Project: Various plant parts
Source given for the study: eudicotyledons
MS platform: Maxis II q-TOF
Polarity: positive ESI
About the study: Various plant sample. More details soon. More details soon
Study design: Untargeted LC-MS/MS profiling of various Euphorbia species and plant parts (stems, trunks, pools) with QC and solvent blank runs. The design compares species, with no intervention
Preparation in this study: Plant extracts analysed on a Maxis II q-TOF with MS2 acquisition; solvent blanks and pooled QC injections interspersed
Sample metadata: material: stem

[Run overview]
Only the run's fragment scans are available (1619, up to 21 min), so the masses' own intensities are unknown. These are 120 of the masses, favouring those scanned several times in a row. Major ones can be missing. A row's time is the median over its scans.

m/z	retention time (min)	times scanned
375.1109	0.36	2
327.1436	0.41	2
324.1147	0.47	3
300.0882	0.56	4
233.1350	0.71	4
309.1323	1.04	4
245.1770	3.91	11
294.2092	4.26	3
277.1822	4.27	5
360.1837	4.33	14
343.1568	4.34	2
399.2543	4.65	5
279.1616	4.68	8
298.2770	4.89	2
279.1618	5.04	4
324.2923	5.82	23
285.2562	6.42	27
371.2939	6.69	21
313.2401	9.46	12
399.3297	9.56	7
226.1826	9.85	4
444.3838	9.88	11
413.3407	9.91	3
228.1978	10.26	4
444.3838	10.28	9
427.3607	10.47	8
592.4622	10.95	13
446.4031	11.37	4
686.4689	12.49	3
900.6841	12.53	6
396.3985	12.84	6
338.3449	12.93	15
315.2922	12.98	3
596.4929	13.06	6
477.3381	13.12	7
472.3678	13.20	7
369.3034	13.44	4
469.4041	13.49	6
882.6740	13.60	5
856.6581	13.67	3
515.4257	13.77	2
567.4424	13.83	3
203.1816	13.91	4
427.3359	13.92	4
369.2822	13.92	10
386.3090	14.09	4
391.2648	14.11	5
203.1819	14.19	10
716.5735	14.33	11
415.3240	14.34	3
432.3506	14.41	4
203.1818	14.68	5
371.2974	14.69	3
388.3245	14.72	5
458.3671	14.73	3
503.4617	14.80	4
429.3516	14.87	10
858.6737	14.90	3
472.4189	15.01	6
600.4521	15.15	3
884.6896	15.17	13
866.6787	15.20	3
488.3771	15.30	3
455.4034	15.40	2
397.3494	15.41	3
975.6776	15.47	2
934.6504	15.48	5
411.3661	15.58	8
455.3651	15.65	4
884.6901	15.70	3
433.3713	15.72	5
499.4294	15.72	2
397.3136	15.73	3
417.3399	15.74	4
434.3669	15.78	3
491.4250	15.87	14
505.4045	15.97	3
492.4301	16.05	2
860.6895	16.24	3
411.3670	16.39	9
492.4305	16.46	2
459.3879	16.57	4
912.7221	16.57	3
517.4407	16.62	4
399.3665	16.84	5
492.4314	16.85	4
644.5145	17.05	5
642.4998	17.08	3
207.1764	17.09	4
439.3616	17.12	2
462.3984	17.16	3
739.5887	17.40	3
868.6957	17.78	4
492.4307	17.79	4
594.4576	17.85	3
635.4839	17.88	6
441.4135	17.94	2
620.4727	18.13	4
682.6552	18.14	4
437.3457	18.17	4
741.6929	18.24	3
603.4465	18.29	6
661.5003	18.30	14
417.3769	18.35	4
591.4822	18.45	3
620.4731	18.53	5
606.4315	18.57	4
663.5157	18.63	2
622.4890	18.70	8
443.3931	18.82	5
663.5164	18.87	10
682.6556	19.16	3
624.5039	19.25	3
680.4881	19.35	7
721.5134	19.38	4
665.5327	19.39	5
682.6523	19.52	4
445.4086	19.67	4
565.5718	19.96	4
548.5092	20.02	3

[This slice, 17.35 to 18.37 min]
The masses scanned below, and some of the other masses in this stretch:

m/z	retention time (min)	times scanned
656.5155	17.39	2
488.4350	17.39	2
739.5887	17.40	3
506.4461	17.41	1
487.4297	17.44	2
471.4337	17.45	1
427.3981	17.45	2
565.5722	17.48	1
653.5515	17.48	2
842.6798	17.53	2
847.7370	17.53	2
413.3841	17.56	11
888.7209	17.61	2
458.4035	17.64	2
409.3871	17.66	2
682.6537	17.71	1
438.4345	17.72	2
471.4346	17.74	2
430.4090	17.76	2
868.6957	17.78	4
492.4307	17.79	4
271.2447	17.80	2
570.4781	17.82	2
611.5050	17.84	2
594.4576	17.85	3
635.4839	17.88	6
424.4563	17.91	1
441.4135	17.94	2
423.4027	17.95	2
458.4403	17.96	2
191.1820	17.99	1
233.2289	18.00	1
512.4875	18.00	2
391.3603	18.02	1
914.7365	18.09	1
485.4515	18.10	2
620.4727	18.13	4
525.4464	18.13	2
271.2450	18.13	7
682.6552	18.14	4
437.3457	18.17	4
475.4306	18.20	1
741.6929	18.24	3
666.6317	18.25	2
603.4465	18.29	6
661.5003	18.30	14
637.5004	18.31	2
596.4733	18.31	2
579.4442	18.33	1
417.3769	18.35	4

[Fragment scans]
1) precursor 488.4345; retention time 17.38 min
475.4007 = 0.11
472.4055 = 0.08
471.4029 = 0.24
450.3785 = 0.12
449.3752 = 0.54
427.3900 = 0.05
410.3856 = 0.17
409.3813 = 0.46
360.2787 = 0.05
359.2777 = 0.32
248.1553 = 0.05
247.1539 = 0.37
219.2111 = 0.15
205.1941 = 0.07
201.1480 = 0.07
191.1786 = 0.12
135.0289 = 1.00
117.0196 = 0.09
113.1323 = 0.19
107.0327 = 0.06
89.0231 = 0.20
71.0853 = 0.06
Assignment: C28H58NO5+; most likely C28H54O5 as [M+NH4]+. No structure assigned.
Annotated peaks: 71.0853: C5H11+; 89.0231: C3H5O3+; 107.0327: C3H7O4+; 113.1323: C8H17+; 117.0196: C4H5O4+; 135.0289: C4H7O5+; 191.1786: C14H23+; 201.1480: C11H21O3+; 205.1941: C15H25+; 219.2111: C16H27+; 247.1539: C12H23O5+; 359.2777: C20H39O5+; 471.4029: C28H55O5+ (loss of NH3)

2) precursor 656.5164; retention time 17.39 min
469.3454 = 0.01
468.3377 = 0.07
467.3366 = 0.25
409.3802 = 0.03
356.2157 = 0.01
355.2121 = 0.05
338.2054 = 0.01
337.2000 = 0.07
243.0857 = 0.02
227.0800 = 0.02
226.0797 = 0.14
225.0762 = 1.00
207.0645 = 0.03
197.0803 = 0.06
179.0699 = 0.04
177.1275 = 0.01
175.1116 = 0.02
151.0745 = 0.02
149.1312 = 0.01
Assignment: Tentative composition C37H70NO8+. A better scan would help confirm this.
Annotated peaks: 197.0803: C10H13O4+; 225.0762: C11H13O5+; 337.2000: C19H29O5+; 355.2121: C19H31O6+; 467.3366: C27H47O6+

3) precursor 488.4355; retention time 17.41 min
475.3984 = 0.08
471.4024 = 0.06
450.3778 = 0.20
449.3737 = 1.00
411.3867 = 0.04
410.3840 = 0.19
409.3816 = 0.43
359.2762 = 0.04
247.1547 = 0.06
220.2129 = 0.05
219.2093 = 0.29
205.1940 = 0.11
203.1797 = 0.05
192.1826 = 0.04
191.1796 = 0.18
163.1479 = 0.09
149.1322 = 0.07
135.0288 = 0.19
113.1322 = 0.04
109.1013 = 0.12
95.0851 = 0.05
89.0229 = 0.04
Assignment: C28H58NO5+; most likely C28H54O5 as [M+NH4]+. No structure assigned. Some main peaks are unassigned, so the spectrum may be mixed.

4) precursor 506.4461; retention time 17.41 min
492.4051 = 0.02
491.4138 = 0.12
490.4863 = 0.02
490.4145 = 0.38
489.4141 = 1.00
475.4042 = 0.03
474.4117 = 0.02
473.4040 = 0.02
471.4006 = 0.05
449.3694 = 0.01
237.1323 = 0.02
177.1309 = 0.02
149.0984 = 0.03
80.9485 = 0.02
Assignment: Tentative composition C28H60NO6+. Another ion of the same compound would help confirm this.
Annotated peaks: 471.4006: C28H55O5+ (loss of H2O + NH3); 489.4141: C28H57O6+ (loss of NH3); 490.4145: C27H56NO6+ (loss of CH4)

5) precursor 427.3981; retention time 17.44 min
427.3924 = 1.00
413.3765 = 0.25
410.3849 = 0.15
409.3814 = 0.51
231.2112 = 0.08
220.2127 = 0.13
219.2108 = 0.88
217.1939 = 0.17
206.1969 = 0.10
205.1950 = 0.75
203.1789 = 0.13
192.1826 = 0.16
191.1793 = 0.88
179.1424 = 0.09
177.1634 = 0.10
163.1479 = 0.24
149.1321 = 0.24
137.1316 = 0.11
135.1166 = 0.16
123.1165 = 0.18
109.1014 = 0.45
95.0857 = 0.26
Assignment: C30H51O+; most likely C30H50O as [M+H]+. No structure assigned. A better scan would help confirm this.
Annotated peaks: 95.0857: C7H11+; 109.1014: C8H13+; 123.1165: C9H15+; 135.1166: C10H15+; 137.1316: C10H17+; 163.1479: C12H19+; 177.1634: C13H21+; 179.1424: C12H19O+; 191.1793: C14H23+; 203.1789: C15H23+; 205.1950: C15H25+; 217.1939: C16H25+; 219.2108: C16H27+; 231.2112: C17H27+; 409.3814: C30H49+ (loss of H2O); 413.3765: C29H49O+ (loss of CH2); 427.3924: precursor

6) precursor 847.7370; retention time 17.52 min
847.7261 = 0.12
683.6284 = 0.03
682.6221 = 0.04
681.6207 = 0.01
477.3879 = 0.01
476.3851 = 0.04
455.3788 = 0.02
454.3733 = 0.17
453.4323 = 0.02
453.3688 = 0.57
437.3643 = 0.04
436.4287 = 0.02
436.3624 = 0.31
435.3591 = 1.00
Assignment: Ion formula C58H96NaO2+; adduct and structure open.
Structure candidates for C29H48O [2M+Na]+, most likely first: 0.18 Vitamin D5, C=C1CCC(O)CC1=CC=C1CCCC2(C)C1CCC2C(C)CCC(CC)C(C)C; 0.82 not listed

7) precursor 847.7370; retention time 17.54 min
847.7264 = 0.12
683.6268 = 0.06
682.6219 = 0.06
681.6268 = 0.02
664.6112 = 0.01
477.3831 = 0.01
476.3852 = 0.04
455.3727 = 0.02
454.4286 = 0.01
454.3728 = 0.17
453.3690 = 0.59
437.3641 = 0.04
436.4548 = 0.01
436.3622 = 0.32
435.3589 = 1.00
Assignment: Ion formula C58H96NaO2+; adduct and structure open.
Structure candidates for C29H48O [2M+Na]+, most likely first: 0.18 Vitamin D5, C=C1CCC(O)CC1=CC=C1CCCC2(C)C1CCC2C(C)CCC(CC)C(C)C; 0.82 not listed

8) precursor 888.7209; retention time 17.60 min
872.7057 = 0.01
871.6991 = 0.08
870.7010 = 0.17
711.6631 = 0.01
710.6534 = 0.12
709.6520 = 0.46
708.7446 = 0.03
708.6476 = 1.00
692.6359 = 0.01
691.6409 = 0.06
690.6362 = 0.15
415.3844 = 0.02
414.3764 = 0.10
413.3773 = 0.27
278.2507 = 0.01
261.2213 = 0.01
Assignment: Tentatively the lipid HexCer 44:1;O5 (C50H97NO11, [M+H]+). A better scan would help confirm this.
Annotated peaks: 413.3773: C29H49O+; 414.3764: C28H48NO+; 690.6362: C44H84NO4+; 708.6476: C44H86NO5+; 870.7010: C50H96NO10+ (loss of H2O)

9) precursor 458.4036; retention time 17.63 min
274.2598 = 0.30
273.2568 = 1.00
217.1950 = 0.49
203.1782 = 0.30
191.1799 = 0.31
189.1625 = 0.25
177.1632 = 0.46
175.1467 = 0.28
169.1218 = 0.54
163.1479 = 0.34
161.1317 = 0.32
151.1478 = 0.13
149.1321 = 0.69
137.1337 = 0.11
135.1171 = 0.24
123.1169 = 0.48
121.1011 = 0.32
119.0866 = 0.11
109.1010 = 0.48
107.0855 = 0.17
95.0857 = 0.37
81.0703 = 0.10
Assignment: C30H52NO2+; most likely C30H48O2 as [M+NH4]+. No structure assigned. Likely class: Prenol lipids.
Annotated peaks: 81.0703: C6H9+; 95.0857: C7H11+; 107.0855: C8H11+; 109.1010: C8H13+; 119.0866: C9H11+; 123.1169: C9H15+; 135.1171: C10H15+; 137.1337: C10H17+; 151.1478: C11H19+; 161.1317: C12H17+; 163.1479: C12H19+; 169.1218: C10H17O2+; 175.1467: C13H19+; 177.1632: C13H21+; 189.1625: C14H21+; 191.1799: C14H23+; 203.1782: C15H23+; 217.1950: C16H25+; 273.2568: C20H33+

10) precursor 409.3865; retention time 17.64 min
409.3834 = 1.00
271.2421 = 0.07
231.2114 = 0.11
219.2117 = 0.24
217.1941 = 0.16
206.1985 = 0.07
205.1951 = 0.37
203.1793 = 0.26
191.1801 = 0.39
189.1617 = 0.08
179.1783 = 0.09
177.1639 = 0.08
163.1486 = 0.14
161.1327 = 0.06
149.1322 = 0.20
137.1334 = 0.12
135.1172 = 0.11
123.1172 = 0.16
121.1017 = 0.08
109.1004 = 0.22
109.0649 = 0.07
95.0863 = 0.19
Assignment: Level 4: C30H49+.
Annotated peaks: 95.0863: C7H11+; 109.1004: C8H13+; 123.1172: C9H15+; 135.1172: C10H15+; 137.1334: C10H17+; 161.1327: C12H17+; 163.1486: C12H19+; 177.1639: C13H21+; 179.1783: C13H23+; 189.1617: C14H21+; 191.1801: C14H23+; 203.1793: C15H23+; 205.1951: C15H25+; 217.1941: C16H25+; 219.2117: C16H27+; 231.2114: C17H27+; 271.2421: C20H31+; 409.3834: precursor

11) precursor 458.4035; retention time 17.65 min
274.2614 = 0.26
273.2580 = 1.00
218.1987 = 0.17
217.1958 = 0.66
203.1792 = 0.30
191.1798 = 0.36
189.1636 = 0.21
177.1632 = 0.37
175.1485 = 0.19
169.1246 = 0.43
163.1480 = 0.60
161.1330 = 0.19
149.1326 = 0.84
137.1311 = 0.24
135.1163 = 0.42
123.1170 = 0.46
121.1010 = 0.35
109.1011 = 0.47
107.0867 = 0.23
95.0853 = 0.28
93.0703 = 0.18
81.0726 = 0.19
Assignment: C30H52NO2+; most likely C30H48O2 as [M+NH4]+. No structure assigned. Likely class: Prenol lipids.
Annotated peaks: 93.0703: C7H9+; 95.0853: C7H11+; 107.0867: C8H11+; 109.1011: C8H13+; 123.1170: C9H15+; 135.1163: C10H15+; 137.1311: C10H17+; 161.1330: C12H17+; 163.1480: C12H19+; 175.1485: C13H19+; 177.1632: C13H21+; 189.1636: C14H21+; 191.1798: C14H23+; 203.1792: C15H23+; 217.1958: C16H25+; 273.2580: C20H33+

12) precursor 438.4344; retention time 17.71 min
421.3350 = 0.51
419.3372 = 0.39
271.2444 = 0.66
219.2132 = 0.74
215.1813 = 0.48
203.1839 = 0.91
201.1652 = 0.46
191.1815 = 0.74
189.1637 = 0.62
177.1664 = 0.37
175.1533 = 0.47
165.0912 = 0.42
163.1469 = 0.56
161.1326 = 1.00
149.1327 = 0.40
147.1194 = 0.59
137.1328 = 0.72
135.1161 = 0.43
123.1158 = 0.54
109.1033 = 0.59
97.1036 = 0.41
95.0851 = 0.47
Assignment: Small ions: 137.1328 C10H17+. No formula scored well. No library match.

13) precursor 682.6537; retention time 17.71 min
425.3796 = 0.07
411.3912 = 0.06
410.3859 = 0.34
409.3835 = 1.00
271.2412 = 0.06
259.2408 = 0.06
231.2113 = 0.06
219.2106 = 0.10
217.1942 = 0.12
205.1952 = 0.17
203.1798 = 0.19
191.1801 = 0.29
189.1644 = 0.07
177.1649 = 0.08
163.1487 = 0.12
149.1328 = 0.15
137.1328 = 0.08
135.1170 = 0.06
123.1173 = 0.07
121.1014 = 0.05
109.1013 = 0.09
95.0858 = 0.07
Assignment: C46H84NO2+; most likely C46H80O2 as [M+NH4]+. No structure assigned.
Annotated peaks: 95.0858: C7H11+; 109.1013: C8H13+; 123.1173: C9H15+; 135.1170: C10H15+; 137.1328: C10H17+; 163.1487: C12H19+; 177.1649: C13H21+; 189.1644: C14H21+; 191.1801: C14H23+; 203.1798: C15H23+; 205.1952: C15H25+; 217.1942: C16H25+; 219.2106: C16H27+; 231.2113: C17H27+; 259.2408: C19H31+; 271.2412: C20H31+; 409.3835: C30H49+; 425.3796: C30H49O+

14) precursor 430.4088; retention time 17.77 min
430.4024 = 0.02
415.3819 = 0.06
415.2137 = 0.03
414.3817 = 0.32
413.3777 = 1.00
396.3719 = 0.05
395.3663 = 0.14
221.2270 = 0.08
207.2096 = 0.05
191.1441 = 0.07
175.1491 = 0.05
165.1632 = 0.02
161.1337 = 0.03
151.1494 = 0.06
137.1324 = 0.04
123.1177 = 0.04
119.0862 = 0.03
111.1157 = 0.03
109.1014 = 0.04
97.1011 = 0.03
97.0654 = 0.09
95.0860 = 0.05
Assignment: Ion formula C29H52NO+; adduct and structure open. A better scan would help confirm this.
Annotated peaks: 95.0860: C7H11+; 97.0654: C6H9O+; 123.1177: C9H15+; 137.1324: C10H17+; 151.1494: C11H19+; 175.1491: C13H19+; 191.1441: C13H19O+; 207.2096: C15H27+; 221.2270: C16H29+; 395.3663: C29H47+ (loss of H2O + NH3); 413.3777: C29H49O+ (loss of NH3)

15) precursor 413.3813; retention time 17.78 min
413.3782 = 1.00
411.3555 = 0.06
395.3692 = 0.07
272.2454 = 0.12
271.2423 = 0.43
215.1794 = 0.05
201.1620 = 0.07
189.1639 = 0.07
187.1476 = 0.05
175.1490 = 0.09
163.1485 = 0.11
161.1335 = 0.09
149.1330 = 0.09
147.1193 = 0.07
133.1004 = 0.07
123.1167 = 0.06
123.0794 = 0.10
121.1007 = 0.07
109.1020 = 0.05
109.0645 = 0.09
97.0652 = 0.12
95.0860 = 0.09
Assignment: Ion formula C29H49O+; adduct and structure open. A better scan would help confirm this.
Annotated peaks: 95.0860: C7H11+; 97.0652: C6H9O+; 109.0645: C7H9O+; 109.1020: C8H13+; 123.0794: C8H11O+; 123.1167: C9H15+; 133.1004: C10H13+; 161.1335: C12H17+; 163.1485: C12H19+; 175.1490: C13H19+; 187.1476: C14H19+; 189.1639: C14H21+; 201.1620: C15H21+; 215.1794: C16H23+; 271.2423: C20H31+; 395.3692: C29H47+ (loss of H2O); 413.3782: precursor

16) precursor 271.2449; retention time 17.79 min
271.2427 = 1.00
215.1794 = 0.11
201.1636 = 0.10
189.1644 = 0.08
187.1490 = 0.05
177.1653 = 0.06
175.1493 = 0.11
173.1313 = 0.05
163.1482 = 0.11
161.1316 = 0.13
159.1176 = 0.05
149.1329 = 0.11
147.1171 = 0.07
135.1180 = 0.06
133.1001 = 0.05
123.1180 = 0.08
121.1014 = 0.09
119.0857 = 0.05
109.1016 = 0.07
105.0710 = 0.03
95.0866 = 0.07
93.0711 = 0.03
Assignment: Ion formula C20H31+; adduct and structure open.
Annotated peaks: 93.0711: C7H9+; 95.0866: C7H11+; 105.0710: C8H9+; 109.1016: C8H13+; 119.0857: C9H11+; 123.1180: C9H15+; 133.1001: C10H13+; 135.1180: C10H15+; 147.1171: C11H15+; 159.1176: C12H15+; 161.1316: C12H17+; 163.1482: C12H19+; 173.1313: C13H17+ (loss of C7H14); 175.1493: C13H19+ (loss of C7H12); 177.1653: C13H21+ (loss of C7H10); 187.1490: C14H19+ (loss of C6H12); 189.1644: C14H21+ (loss of C6H10); 201.1636: C15H21+ (loss of C5H10); 215.1794: C16H23+ (loss of C4H8); 271.2427: precursor

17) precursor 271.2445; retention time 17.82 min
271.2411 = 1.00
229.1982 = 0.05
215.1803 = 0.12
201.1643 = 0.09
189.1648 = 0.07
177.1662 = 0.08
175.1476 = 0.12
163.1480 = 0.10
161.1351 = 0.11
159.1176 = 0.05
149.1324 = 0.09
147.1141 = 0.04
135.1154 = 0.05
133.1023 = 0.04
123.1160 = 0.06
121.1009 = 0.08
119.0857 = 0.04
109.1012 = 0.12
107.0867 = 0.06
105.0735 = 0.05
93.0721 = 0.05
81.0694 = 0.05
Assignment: Ion formula C20H31+; adduct and structure open.
Annotated peaks: 81.0694: C6H9+; 107.0867: C8H11+; 109.1012: C8H13+; 119.0857: C9H11+; 123.1160: C9H15+; 133.1023: C10H13+; 135.1154: C10H15+; 159.1176: C12H15+; 163.1480: C12H19+; 175.1476: C13H19+ (loss of C7H12); 189.1648: C14H21+ (loss of C6H10); 201.1643: C15H21+ (loss of C5H10); 215.1803: C16H23+ (loss of C4H8); 271.2411: precursor

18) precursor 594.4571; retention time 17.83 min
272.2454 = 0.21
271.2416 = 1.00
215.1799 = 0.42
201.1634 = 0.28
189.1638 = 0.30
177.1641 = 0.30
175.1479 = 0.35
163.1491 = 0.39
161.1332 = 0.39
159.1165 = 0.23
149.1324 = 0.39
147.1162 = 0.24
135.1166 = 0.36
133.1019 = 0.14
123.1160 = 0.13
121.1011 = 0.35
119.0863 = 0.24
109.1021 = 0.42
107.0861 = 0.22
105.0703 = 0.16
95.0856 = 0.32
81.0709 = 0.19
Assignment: C38H60NO4+; most likely C38H56O4 as [M+NH4]+. No structure assigned.
Annotated peaks: 81.0709: C6H9+; 95.0856: C7H11+; 105.0703: C8H9+; 107.0861: C8H11+; 109.1021: C8H13+; 119.0863: C9H11+; 123.1160: C9H15+; 133.1019: C10H13+; 135.1166: C10H15+; 147.1162: C11H15+; 159.1165: C12H15+; 161.1332: C12H17+; 163.1491: C12H19+; 175.1479: C13H19+; 177.1641: C13H21+; 189.1638: C14H21+; 201.1634: C15H21+; 215.1799: C16H23+; 271.2416: C20H31+

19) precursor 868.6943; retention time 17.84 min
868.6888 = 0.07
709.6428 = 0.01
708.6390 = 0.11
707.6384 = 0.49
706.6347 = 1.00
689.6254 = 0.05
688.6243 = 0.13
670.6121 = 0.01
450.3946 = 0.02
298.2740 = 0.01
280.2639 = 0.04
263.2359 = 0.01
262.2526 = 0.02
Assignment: Precursor loses C6H10O5 to 706.6347, C6H12O6 to 688.6243. No formula scored well. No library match.

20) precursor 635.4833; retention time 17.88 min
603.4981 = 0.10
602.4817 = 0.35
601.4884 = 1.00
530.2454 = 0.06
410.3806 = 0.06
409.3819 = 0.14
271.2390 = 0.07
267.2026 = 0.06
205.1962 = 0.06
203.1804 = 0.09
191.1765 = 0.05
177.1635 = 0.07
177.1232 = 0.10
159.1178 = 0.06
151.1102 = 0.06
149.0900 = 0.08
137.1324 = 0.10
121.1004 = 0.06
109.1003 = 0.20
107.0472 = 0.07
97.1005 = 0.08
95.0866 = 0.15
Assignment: Tentative composition C40H63N2O4+. Another ion of the same compound would help confirm this. Some main peaks are unassigned, so the spectrum may be mixed.

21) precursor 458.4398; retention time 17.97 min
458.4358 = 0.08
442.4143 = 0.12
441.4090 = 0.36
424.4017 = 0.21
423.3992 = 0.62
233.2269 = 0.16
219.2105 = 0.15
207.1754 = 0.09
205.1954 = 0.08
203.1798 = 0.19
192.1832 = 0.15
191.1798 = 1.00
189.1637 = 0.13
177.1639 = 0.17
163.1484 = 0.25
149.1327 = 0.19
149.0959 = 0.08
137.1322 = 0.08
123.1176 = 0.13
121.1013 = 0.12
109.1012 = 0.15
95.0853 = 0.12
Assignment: Ion formula C31H56NO+; adduct and structure open.
Annotated peaks: 95.0853: C7H11+; 109.1012: C8H13+; 123.1176: C9H15+; 137.1322: C10H17+; 149.0959: C10H13O+; 163.1484: C12H19+; 177.1639: C13H21+; 189.1637: C14H21+; 191.1798: C14H23+; 203.1798: C15H23+; 205.1954: C15H25+; 207.1754: C14H23O+; 219.2105: C16H27+; 233.2269: C17H29+; 423.3992: C31H51+ (loss of H2O + NH3); 441.4090: C31H53O+ (loss of NH3); 458.4358: precursor

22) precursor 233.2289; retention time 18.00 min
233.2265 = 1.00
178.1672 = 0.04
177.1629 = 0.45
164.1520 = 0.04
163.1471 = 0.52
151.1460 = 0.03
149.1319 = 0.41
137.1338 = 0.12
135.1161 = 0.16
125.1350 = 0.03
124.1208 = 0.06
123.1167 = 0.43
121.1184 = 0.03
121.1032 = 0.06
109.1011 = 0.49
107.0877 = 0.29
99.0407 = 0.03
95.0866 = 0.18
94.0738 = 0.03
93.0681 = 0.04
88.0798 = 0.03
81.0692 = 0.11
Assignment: Ion formula C17H29+; adduct and structure open.
Annotated peaks: 81.0692: C6H9+; 93.0681: C7H9+; 95.0866: C7H11+; 109.1011: C8H13+; 123.1167: C9H15+; 135.1161: C10H15+ (loss of C7H14); 137.1338: C10H17+ (loss of C7H12); 151.1460: C11H19+ (loss of C6H10); 163.1471: C12H19+ (loss of C5H10); 177.1629: C13H21+ (loss of C4H8); 233.2265: precursor

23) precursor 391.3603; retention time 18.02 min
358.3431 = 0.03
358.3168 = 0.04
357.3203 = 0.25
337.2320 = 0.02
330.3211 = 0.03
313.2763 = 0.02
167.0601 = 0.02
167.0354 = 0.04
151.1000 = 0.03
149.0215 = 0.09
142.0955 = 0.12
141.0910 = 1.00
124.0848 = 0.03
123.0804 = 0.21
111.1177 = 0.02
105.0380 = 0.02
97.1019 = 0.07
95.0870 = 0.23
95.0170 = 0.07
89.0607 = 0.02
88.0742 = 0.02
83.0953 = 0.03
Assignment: Small ions: 97.1019 C7H13+, 95.0870 C7H11+. Tentative formulas, best first: C26H47O2+ 0.29. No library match.

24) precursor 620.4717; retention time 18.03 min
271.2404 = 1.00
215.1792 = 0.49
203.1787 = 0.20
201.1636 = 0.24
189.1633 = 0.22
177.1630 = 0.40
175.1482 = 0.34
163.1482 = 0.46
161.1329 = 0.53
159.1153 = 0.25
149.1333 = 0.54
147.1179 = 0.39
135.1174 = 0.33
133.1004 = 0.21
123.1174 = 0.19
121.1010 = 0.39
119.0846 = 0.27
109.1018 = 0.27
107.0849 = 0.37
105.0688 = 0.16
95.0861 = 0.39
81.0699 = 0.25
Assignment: C40H62NO4+; most likely C40H58O4 as [M+NH4]+. No structure assigned.
Annotated peaks: 81.0699: C6H9+; 95.0861: C7H11+; 105.0688: C8H9+; 107.0849: C8H11+; 109.1018: C8H13+; 119.0846: C9H11+; 123.1174: C9H15+; 133.1004: C10H13+; 135.1174: C10H15+; 147.1179: C11H15+; 159.1153: C12H15+; 161.1329: C12H17+; 163.1482: C12H19+; 175.1482: C13H19+; 177.1630: C13H21+; 189.1633: C14H21+; 201.1636: C15H21+; 203.1787: C15H23+; 215.1792: C16H23+; 271.2404: C20H31+

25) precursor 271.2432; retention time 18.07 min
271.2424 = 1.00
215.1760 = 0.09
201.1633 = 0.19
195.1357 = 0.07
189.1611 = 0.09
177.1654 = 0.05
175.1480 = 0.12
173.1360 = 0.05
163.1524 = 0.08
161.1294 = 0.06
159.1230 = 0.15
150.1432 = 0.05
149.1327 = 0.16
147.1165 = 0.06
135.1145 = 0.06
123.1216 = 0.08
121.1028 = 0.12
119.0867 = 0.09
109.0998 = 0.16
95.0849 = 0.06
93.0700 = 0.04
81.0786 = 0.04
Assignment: Tentative composition C20H31+.

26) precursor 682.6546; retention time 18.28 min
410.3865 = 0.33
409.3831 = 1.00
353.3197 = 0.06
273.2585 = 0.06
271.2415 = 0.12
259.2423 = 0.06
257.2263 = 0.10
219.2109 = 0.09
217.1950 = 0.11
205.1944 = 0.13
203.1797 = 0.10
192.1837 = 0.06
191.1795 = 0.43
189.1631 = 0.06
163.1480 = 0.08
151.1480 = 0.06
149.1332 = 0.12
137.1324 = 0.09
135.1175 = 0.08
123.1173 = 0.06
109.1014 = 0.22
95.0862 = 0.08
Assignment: C46H84NO2+; most likely C46H80O2 as [M+NH4]+. No structure assigned.
Annotated peaks: 95.0862: C7H11+; 109.1014: C8H13+; 123.1173: C9H15+; 135.1175: C10H15+; 137.1324: C10H17+; 151.1480: C11H19+; 163.1480: C12H19+; 189.1631: C14H21+; 191.1795: C14H23+; 203.1797: C15H23+; 205.1944: C15H25+; 217.1950: C16H25+; 219.2109: C16H27+; 257.2263: C19H29+; 259.2423: C19H31+; 271.2415: C20H31+; 273.2585: C20H33+; 353.3197: C26H41+; 409.3831: C30H49+

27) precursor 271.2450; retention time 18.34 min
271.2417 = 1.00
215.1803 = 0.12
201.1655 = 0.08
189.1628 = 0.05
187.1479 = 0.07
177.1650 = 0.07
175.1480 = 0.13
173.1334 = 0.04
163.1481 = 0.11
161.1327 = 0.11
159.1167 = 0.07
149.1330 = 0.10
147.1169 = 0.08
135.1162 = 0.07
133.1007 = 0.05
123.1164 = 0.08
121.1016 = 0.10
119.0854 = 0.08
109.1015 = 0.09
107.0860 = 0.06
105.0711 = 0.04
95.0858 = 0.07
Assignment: Tentative composition C20H31+.
Annotated peaks: 95.0858: C7H11+; 105.0711: C8H9+; 107.0860: C8H11+; 109.1015: C8H13+; 119.0854: C9H11+; 123.1164: C9H15+; 133.1007: C10H13+; 135.1162: C10H15+; 147.1169: C11H15+; 159.1167: C12H15+; 161.1327: C12H17+; 163.1481: C12H19+; 173.1334: C13H17+ (loss of C7H14); 175.1480: C13H19+ (loss of C7H12); 177.1650: C13H21+ (loss of C7H10); 187.1479: C14H19+ (loss of C6H12); 189.1628: C14H21+ (loss of C6H10); 201.1655: C15H21+ (loss of C5H10); 215.1803: C16H23+ (loss of C4H8); 271.2417: precursor

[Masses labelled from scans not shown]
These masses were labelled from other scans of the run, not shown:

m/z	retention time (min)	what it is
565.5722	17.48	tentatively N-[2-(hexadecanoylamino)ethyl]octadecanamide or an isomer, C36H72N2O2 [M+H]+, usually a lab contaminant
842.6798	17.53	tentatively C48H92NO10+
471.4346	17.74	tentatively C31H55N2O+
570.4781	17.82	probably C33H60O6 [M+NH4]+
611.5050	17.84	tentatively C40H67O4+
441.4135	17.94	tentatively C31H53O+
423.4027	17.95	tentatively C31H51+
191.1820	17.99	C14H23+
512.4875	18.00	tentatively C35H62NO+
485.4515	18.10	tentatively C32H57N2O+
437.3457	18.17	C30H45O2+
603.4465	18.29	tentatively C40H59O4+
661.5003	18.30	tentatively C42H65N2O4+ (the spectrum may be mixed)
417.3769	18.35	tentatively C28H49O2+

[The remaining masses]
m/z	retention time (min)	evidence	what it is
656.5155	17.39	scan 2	tentatively C37H70NO8+
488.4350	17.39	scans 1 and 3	probably C28H54O5 [M+NH4]+
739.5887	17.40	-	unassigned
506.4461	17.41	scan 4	tentatively C28H60NO6+
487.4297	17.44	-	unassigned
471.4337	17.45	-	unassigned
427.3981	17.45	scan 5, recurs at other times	probably C30H50O [M+H]+ (perhaps background, or a peak's tail)
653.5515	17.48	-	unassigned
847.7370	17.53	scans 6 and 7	C58H96NaO2+
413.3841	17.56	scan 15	probably C29H49O+
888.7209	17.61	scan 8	tentatively HexCer 44:1;O5, C50H97NO11 [M+H]+
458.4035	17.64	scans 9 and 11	probably C30H48O2 [M+NH4]+
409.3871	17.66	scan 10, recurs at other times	C30H49+ (perhaps background, or a peak's tail)
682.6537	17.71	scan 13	probably C46H80O2 [M+NH4]+
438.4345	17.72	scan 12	unassigned
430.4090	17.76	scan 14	probably C29H52NO+
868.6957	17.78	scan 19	unassigned
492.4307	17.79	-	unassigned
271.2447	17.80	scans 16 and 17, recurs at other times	C20H31+ (perhaps background, or a peak's tail)
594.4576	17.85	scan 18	probably C38H56O4 [M+NH4]+
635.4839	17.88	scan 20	tentatively C40H63N2O4+ (the spectrum may be mixed)
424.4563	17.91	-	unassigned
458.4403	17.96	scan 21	C31H56NO+
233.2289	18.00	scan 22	C17H29+
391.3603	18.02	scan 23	unassigned
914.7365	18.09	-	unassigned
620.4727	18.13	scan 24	probably C40H58O4 [M+NH4]+
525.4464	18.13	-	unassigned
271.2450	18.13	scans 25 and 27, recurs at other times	tentatively C20H31+ (perhaps background, or a peak's tail)
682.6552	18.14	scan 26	probably C46H80O2 [M+NH4]+
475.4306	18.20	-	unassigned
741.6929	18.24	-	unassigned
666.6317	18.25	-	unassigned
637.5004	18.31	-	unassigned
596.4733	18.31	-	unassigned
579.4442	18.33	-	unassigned